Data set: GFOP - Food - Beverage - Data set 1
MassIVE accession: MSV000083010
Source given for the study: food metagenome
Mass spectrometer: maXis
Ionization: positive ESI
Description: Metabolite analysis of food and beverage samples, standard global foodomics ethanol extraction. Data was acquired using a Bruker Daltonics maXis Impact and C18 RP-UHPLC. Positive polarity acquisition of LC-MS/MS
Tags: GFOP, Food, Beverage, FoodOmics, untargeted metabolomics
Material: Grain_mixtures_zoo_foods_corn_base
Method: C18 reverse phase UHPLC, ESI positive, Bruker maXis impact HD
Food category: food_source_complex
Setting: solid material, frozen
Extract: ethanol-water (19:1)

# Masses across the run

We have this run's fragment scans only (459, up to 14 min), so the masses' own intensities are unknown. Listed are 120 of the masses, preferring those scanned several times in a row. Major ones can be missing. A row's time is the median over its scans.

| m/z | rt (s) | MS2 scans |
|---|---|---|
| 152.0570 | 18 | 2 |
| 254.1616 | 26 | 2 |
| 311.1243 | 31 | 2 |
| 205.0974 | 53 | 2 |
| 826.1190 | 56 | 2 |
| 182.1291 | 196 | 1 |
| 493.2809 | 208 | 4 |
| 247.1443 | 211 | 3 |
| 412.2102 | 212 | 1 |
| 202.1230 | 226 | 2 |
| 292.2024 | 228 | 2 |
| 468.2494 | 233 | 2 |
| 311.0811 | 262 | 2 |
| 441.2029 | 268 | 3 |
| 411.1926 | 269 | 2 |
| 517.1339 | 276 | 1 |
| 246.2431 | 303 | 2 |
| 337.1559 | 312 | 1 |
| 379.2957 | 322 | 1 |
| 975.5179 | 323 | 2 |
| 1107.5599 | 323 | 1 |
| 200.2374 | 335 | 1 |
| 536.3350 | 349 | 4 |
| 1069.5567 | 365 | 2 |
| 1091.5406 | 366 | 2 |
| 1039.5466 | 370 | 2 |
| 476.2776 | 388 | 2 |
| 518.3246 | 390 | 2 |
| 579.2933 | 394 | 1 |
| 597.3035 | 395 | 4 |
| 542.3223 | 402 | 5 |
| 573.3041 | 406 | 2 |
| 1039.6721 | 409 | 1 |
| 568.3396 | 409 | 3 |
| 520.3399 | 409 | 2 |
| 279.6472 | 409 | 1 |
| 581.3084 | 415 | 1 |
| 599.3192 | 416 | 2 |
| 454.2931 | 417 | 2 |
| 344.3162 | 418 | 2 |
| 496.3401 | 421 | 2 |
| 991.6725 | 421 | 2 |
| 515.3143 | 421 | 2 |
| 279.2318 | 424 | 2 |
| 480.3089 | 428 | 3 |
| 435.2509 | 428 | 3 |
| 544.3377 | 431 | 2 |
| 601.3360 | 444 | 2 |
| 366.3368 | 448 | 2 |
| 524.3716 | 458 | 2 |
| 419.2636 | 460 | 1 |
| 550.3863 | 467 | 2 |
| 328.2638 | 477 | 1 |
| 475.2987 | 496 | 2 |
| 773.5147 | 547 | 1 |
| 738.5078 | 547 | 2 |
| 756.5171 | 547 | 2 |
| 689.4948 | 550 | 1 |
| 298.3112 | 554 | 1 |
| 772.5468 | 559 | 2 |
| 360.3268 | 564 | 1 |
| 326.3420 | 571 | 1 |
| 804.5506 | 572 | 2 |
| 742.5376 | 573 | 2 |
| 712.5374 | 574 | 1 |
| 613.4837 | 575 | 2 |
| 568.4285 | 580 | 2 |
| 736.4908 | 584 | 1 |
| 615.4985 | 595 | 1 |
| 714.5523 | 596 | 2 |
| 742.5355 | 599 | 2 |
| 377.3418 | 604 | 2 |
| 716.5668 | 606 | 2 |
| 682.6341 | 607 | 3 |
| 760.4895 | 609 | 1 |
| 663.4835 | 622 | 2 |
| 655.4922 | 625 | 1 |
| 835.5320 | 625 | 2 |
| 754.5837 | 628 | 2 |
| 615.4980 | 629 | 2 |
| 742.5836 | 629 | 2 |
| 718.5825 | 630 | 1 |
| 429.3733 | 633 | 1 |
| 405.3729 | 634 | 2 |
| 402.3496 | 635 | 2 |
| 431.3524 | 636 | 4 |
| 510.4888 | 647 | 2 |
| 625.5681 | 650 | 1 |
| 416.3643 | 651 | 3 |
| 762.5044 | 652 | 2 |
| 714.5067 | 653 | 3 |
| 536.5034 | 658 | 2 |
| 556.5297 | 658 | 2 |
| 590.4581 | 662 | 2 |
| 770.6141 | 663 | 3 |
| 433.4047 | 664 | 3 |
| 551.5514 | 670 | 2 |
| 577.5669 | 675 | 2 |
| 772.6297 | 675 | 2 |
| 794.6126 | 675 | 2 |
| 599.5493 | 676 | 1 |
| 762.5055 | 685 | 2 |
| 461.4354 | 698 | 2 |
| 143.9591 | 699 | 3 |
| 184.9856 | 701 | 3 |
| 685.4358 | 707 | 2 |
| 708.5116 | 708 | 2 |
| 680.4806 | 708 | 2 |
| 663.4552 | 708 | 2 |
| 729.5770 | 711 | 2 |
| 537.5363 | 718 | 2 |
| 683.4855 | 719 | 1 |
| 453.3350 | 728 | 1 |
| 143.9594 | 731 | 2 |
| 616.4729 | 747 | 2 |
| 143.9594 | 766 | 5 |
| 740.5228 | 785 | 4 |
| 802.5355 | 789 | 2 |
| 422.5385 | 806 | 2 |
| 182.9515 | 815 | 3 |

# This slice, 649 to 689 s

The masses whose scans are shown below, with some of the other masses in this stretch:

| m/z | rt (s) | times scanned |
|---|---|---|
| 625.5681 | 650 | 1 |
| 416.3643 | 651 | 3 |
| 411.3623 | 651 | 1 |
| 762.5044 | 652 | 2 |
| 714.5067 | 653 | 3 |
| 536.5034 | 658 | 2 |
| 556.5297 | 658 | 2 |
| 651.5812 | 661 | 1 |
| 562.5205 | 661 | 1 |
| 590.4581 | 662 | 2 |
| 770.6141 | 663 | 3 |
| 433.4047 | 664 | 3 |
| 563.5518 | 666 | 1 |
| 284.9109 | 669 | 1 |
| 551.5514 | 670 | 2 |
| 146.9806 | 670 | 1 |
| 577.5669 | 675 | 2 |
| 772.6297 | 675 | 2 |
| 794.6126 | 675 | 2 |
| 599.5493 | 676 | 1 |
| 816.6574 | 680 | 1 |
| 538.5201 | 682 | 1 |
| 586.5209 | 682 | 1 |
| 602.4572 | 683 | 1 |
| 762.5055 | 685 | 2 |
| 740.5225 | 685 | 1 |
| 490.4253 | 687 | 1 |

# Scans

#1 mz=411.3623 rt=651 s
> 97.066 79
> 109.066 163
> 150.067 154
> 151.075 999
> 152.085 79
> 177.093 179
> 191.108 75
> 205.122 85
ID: Ion formula probably C29H47O+. This ion alone may not settle the call. Some main peaks are unassigned, so the spectrum may be mixed.

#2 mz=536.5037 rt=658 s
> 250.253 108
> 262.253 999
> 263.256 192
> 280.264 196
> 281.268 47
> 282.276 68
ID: Tentatively the lipid Cer 34:2;O2 (C34H65NO3, [M+H]+).
Peak formulas, by exact mass:
m/z 280.264 C18H34NO+
m/z 262.253 C18H32N+
m/z 250.253 C17H32N+

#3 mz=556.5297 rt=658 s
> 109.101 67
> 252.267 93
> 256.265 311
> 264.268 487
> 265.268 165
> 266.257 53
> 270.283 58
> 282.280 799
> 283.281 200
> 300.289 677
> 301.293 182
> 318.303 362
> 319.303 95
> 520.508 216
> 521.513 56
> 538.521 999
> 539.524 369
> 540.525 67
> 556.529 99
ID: Probably Cer 34:0;O3, C34H69NO4, as [M+H]+.
Peak formulas, by exact mass:
m/z 556.529 precursor
m/z 538.521 C34H68NO3+
m/z 520.508 C34H66NO2+
m/z 300.289 C18H38NO2+
m/z 282.280 C18H36NO+
m/z 109.101 C8H13+

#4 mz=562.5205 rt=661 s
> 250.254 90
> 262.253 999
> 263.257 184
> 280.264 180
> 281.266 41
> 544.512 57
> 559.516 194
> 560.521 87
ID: Probably Cer 36:3;O2, C36H67NO3, as [M+H]+. This scan alone may not settle the call.
Peak formulas, by exact mass:
m/z 544.512 C36H66NO2+
m/z 280.264 C18H34NO+
m/z 262.253 C18H32N+
m/z 250.254 C17H32N+

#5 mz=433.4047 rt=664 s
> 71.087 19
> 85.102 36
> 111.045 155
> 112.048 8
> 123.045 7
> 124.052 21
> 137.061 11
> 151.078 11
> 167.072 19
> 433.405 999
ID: Tentatively 5-Tricosyl-1,3-benzenediol, CCCCCCCCCCCCCCCCCCCCCCCc1cc(O)cc(O)c1 or a related isomer (C29H52O2, [M+H]+). This scan alone may not settle the call.
Peak formulas, by exact mass:
m/z 433.405 precursor
m/z 137.061 C8H9O2+
m/z 124.052 C7H8O2+•
m/z 123.045 C7H7O2+
m/z 111.045 C6H7O2+
m/z 85.102 C6H13+

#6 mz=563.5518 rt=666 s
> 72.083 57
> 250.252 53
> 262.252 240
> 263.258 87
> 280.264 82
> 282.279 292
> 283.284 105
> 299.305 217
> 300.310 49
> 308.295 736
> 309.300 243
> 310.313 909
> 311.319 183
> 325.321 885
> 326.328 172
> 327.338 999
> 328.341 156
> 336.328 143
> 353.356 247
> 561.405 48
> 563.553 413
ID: C36H71N2O2+; most likely C36H70N2O2 as [M+H]+. No structure assigned.
Chance of each structure for C36H70N2O2 [M+H]+:
CCCCCCC=CCCCCCCCC(=O)NCCCCNC(=O)CCCCCCCCCCCCCCC (in silico): 0.14
N-[2-(hexadecanoylamino)ethyl]octadec-9-enamide, CCCCCCCCC=CCCCCCCCC(=O)NCCNC(=O)CCCCCCCCCCCCCCC: 0.08
CCCCCCCCC=CCCCCCCCC(=O)NCCCCNC(=O)CCCCCCCCCCCCC (in silico): 0.06
not listed: 0.72
Peak formulas, by exact mass:
m/z 563.553 precursor
m/z 336.328 C22H42NO+
m/z 327.338 C20H43N2O+
m/z 325.321 C20H41N2O+
m/z 310.313 C20H40NO+
m/z 308.295 C20H38NO+
m/z 282.279 C18H36NO+
m/z 280.264 C18H34NO+

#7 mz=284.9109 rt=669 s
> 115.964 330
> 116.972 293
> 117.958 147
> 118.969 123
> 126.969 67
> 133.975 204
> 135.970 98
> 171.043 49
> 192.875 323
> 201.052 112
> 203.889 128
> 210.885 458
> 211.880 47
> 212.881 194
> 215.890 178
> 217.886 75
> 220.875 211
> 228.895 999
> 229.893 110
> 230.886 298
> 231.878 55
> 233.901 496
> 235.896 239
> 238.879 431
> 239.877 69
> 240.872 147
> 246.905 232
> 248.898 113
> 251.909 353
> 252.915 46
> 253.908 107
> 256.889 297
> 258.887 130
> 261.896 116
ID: Likely inorganic or metal-containing ion.

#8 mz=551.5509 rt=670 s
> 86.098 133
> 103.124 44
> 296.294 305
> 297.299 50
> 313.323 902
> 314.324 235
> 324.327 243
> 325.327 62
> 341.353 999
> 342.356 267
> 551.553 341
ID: C35H71N2O2+; most likely C35H70N2O2 as [M+H]+. No structure assigned. Likely class: Fatty Acyls.
Chance of each structure for C35H70N2O2 [M+H]+:
CCCCCCCCCCCCCCCC(=O)NCCCCCNC(=O)CCCCCCCCCCCCC (in silico): 0.18
not listed: 0.82
Peak formulas, by exact mass:
m/z 551.553 precursor
m/z 341.353 C21H45N2O+
m/z 324.327 C21H42NO+
m/z 313.323 C19H41N2O+
m/z 296.294 C19H38NO+

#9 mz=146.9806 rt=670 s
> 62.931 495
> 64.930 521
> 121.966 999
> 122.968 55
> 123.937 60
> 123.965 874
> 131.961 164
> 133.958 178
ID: Likely inorganic or metal-containing ion.

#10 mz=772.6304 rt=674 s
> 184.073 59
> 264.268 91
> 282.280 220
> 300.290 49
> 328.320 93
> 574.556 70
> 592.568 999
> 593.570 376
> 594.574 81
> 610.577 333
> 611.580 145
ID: C44H86NO9+; most likely C44H85NO9 as [M+H]+. No structure assigned. Likely class: Sphingolipids.
Peak formulas, by exact mass:
m/z 610.577 C38H76NO4+
m/z 592.568 C38H74NO3+
m/z 574.556 C38H72NO2+
m/z 300.290 C18H38NO2+
m/z 282.280 C18H36NO+

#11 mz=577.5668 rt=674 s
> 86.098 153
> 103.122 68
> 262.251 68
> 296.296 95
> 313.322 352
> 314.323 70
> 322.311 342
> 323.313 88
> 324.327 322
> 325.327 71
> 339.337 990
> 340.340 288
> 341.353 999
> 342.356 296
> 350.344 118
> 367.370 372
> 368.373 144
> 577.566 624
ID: C37H73N2O2+; most likely C37H72N2O2 as [M+H]+. No structure assigned.
Chance of each structure for C37H72N2O2 [M+H]+:
CCCCCCC=CCCCCCCCC(=O)NCCCCCNC(=O)CCCCCCCCCCCCCCC (in silico): 0.21
not listed: 0.79
Peak formulas, by exact mass:
m/z 577.566 precursor
m/z 367.370 C23H47N2O+
m/z 350.344 C23H44NO+
m/z 341.353 C21H45N2O+
m/z 339.337 C21H43N2O+
m/z 324.327 C21H42NO+
m/z 322.311 C21H40NO+
m/z 313.322 C19H41N2O+
m/z 296.296 C19H38NO+
m/z 103.122 C5H15N2+

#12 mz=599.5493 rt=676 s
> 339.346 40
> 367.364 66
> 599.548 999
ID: Appears at about the same time as scan 11, and together they fit one molecule, C37H72N2O2, as [M+H]+ there and [M+Na]+ here. The ion is then C37H72N2NaO2+.

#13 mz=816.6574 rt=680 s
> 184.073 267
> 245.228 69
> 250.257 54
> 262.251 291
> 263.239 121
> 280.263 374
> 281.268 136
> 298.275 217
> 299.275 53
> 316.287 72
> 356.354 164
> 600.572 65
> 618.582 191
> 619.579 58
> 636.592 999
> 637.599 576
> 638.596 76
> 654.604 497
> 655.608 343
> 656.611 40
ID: Tentatively the lipid HexCer 40:1;O4 (C46H89NO10, [M+H]+).
Peak formulas, by exact mass:
m/z 654.604 C40H80NO5+
m/z 636.592 C40H78NO4+
m/z 618.582 C40H76NO3+
m/z 356.354 C22H46NO2+
m/z 299.275 C22H35+
m/z 298.275 C18H36NO2+
m/z 245.228 C18H29+

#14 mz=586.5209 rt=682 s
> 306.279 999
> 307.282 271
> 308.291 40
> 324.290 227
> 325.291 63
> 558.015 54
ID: C38H68NO3+; most likely C38H67NO3 as [M+H]+. No structure assigned. Likely class: Fatty Acyls.
Chance of each structure for C38H67NO3 [M+H]+:
CCCCCC=CCC=CCCCCCCCC(=O)NCCOC(=O)CCCCCCCC=CCC=CCCCCC (in silico): 0.18
CCCCCC=CCC=CCCCCCCCC(=O)N(CCO)C(=O)CCCCCCCC=CCC=CCCCCC: 0.04
not listed: 0.78
Peak formulas, by exact mass:
m/z 324.290 C20H38NO2+
m/z 306.279 C20H36NO+

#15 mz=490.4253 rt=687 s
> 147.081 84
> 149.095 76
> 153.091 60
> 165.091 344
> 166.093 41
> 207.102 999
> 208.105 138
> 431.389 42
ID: [M+NH4]+ of alpha-TOCHOPHERYL ACETATE (C31H52O3); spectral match. CC(=O)Oc1c(C)c(C)c2c(c1C)CCC(C)(CCCC(C)CCCC(C)CCCC(C)C)O2 The spectrum does not place double bonds or branches.
Peak formulas, by exact mass:
m/z 431.389 C29H51O2+
m/z 207.102 C12H15O3+
m/z 165.091 C10H13O2+
m/z 153.091 C9H13O2+
m/z 147.081 C10H11O+

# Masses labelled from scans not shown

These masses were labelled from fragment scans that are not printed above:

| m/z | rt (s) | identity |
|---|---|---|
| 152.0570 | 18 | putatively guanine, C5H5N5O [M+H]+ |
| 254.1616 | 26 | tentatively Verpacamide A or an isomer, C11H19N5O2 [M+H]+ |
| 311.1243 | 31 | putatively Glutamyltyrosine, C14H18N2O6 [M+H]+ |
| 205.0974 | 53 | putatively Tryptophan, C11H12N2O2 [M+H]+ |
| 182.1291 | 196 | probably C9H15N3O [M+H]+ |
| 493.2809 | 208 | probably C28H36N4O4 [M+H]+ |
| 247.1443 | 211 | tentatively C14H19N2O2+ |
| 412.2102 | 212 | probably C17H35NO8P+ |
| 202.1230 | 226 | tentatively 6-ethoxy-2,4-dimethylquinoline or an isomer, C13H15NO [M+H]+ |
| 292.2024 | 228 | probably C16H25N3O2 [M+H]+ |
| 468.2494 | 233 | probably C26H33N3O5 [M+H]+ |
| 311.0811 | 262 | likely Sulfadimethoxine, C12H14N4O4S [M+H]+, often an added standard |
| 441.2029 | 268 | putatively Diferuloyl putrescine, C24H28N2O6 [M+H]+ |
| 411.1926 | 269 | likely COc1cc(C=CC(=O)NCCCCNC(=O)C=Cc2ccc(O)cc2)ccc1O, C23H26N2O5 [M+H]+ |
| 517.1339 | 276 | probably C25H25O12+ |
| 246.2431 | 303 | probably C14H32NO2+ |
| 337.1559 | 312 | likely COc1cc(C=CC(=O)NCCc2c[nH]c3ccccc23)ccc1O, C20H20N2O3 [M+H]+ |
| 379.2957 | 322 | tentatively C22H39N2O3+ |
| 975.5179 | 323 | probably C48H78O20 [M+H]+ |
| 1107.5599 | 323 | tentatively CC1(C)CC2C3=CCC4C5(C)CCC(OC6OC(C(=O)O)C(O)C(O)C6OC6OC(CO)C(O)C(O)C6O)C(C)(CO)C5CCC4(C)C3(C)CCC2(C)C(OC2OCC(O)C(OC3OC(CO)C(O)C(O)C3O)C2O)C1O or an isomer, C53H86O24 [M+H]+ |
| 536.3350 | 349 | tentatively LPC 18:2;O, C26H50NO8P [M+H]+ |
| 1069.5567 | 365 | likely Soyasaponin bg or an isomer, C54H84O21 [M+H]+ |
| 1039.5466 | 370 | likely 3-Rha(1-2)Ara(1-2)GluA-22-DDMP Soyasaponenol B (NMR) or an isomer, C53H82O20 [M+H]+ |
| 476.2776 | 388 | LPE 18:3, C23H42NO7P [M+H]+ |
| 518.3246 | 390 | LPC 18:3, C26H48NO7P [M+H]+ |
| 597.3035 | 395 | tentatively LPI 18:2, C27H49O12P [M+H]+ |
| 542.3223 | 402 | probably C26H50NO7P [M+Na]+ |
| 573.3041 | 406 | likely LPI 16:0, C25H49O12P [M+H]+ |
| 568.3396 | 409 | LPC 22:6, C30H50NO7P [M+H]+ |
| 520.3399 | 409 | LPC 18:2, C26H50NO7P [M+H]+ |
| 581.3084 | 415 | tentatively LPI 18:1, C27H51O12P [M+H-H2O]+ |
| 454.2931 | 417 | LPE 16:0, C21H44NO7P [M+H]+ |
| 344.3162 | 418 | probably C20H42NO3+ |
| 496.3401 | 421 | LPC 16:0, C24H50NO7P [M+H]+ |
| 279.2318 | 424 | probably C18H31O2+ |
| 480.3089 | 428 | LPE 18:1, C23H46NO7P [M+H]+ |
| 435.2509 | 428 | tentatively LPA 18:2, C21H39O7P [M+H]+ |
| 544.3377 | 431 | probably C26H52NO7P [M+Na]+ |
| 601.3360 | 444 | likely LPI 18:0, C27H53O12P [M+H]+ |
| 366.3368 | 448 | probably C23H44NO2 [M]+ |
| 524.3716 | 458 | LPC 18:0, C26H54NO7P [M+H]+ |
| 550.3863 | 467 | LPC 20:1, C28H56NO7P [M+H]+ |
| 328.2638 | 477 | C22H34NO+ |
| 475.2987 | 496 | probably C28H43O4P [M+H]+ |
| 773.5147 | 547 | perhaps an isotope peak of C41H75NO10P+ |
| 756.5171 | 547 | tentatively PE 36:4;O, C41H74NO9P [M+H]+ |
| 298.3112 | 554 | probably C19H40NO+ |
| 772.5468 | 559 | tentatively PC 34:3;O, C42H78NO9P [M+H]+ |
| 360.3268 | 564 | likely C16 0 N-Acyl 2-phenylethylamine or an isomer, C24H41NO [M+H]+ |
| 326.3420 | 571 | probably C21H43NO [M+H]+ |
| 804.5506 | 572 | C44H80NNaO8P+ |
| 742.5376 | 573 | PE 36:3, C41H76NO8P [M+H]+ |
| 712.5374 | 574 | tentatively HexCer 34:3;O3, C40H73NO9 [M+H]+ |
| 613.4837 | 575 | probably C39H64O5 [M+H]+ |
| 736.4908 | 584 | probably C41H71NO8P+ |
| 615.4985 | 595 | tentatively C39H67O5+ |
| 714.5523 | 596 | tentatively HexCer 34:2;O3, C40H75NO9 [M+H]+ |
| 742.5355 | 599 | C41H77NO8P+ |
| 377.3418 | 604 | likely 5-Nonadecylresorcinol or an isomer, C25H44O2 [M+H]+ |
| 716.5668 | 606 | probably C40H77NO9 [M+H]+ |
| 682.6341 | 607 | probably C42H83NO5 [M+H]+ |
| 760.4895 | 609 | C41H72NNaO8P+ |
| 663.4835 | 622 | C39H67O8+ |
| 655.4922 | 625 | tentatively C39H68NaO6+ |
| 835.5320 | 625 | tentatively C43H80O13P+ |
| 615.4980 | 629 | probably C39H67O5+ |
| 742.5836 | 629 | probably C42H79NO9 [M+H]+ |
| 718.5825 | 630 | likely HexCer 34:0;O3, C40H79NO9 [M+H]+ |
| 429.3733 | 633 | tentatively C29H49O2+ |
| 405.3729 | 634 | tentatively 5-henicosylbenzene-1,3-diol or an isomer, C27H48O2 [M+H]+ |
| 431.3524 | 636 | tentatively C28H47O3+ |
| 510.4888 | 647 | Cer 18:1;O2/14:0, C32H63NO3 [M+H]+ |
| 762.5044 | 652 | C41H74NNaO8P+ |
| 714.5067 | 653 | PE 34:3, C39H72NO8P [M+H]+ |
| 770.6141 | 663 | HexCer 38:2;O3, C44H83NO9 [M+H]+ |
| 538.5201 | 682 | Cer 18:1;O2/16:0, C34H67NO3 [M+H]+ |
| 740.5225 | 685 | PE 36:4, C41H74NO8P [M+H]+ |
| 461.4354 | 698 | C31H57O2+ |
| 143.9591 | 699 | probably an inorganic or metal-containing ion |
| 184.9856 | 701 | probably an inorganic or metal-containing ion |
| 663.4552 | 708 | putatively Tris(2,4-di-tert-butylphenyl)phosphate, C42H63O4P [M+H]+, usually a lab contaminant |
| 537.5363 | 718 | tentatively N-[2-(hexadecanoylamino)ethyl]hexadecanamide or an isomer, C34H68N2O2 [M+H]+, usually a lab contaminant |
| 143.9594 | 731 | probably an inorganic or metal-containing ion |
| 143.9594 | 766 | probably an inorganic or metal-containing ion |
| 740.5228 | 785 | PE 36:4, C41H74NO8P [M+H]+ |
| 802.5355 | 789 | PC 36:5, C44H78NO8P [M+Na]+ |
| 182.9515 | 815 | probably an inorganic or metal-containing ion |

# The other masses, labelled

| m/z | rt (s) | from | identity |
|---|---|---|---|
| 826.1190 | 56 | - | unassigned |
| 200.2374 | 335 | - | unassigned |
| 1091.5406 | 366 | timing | probably [M+Na]+ of the molecule that gives 1069.5567 (likely Soyasaponin bg or an isomer) |
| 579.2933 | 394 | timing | probably [M+H-H2O]+ of the molecule that gives 597.3035 (tentatively LPI 18:2) |
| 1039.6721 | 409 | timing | probably [2M+H]+ of the molecule that gives 520.3399 (LPC 18:2) |
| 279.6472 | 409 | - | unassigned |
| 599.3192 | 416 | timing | probably [M+H]+ of the molecule that gives 581.3084 (tentatively LPI 18:1) |
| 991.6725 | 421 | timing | probably [2M+H]+ of the molecule that gives 496.3401 (LPC 16:0) |
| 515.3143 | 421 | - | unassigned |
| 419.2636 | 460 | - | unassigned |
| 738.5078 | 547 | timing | probably [M+H-H2O]+ of the molecule that gives 756.5171 (tentatively PE 36:4;O) |
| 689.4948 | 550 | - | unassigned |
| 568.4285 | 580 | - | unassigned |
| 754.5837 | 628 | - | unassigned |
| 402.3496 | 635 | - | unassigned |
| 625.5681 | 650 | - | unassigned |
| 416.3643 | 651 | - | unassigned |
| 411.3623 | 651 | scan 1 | tentatively C29H47O+ (the spectrum may be mixed) |
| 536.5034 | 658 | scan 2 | tentatively Cer 34:2;O2, C34H65NO3 [M+H]+ |
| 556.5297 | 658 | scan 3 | likely Cer 34:0;O3, C34H69NO4 [M+H]+ |
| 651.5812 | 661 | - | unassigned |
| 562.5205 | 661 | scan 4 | likely Cer 36:3;O2, C36H67NO3 [M+H]+ |
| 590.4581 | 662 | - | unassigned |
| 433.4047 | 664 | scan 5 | tentatively 5-Tricosyl-1,3-benzenediol or an isomer, C29H52O2 [M+H]+ |
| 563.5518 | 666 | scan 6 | probably C36H70N2O2 [M+H]+ |
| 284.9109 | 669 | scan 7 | probably an inorganic or metal-containing ion |
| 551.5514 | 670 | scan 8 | probably C35H70N2O2 [M+H]+ |
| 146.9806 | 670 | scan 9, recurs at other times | probably an inorganic or metal-containing ion (perhaps background, or a peak's tail) |
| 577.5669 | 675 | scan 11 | probably C37H72N2O2 [M+H]+ |
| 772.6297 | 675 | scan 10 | probably C44H85NO9 [M+H]+ |
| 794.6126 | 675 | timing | probably [M+Na]+ of the molecule that gives 772.6297 (C44H85NO9) |
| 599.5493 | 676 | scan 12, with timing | probably [M+Na]+ of the molecule that gives 577.5669 (C37H72N2O2) |
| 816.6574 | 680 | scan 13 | tentatively HexCer 40:1;O4, C46H89NO10 [M+H]+ |
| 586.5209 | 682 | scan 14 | probably C38H67NO3 [M+H]+ |
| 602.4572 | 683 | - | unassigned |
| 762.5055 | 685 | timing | probably [M+Na]+ of the molecule that gives 740.5225 (PE 36:4) |
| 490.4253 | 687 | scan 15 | putatively alpha-TOCHOPHERYL ACETATE or an isomer, C31H52O3 [M+NH4]+ |
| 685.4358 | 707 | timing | probably [M+Na]+ of the molecule that gives 663.4552 (putatively Tris(2,4-di-tert-butylphenyl)phosphate), usually a lab contaminant |
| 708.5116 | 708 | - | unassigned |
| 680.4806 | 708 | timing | probably [M+NH4]+ of the molecule that gives 663.4552 (putatively Tris(2,4-di-tert-butylphenyl)phosphate), usually a lab contaminant |
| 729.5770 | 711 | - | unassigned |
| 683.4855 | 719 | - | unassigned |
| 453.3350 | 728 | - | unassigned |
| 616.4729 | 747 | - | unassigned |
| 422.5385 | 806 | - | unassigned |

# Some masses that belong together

- At 365 s, 2 masses probably come from one molecule, likely Soyasaponin bg or an isomer (C54H84O21): 1069.5567 [M+H]+ and 1091.5406 [M+Na]+.
- At 395 s, 2 masses probably come from one molecule, tentatively LPI 18:2 (C27H49O12P): 597.3035 [M+H]+ and 579.2933 [M+H-H2O]+.
- At 409 s, 2 masses probably come from one molecule, LPC 18:2 (C26H50NO7P): 520.3399 [M+H]+ and 1039.6721 [2M+H]+.
- At 415 s, 2 masses probably come from one molecule, tentatively LPI 18:1 (C27H51O12P): 581.3084 [M+H-H2O]+ and 599.3192 [M+H]+.
- At 421 s, 2 masses probably come from one molecule, LPC 16:0 (C24H50NO7P): 496.3401 [M+H]+ and 991.6725 [2M+H]+.
- At 547 s, 2 masses probably come from one molecule, tentatively PE 36:4;O (C41H74NO9P): 756.5171 [M+H]+ and 738.5078 [M+H-H2O]+.
- At 675 s, 2 masses probably come from one molecule, C37H72N2O2: 577.5669 [M+H]+ and 599.5493 [M+Na]+.
- At 675 s, 2 masses probably come from one molecule, C44H85NO9: 772.6297 [M+H]+ and 794.6126 [M+Na]+.
- At 685 s, 2 masses probably come from one molecule, PE 36:4 (C41H74NO8P): 740.5225 [M+H]+ and 762.5055 [M+Na]+.
- At 708 s, 3 masses probably come from one molecule, putatively Tris(2,4-di-tert-butylphenyl)phosphate (C42H63O4P), usually a lab contaminant: 663.4552 [M+H]+, 685.4358 [M+Na]+ and 680.4806 [M+NH4]+.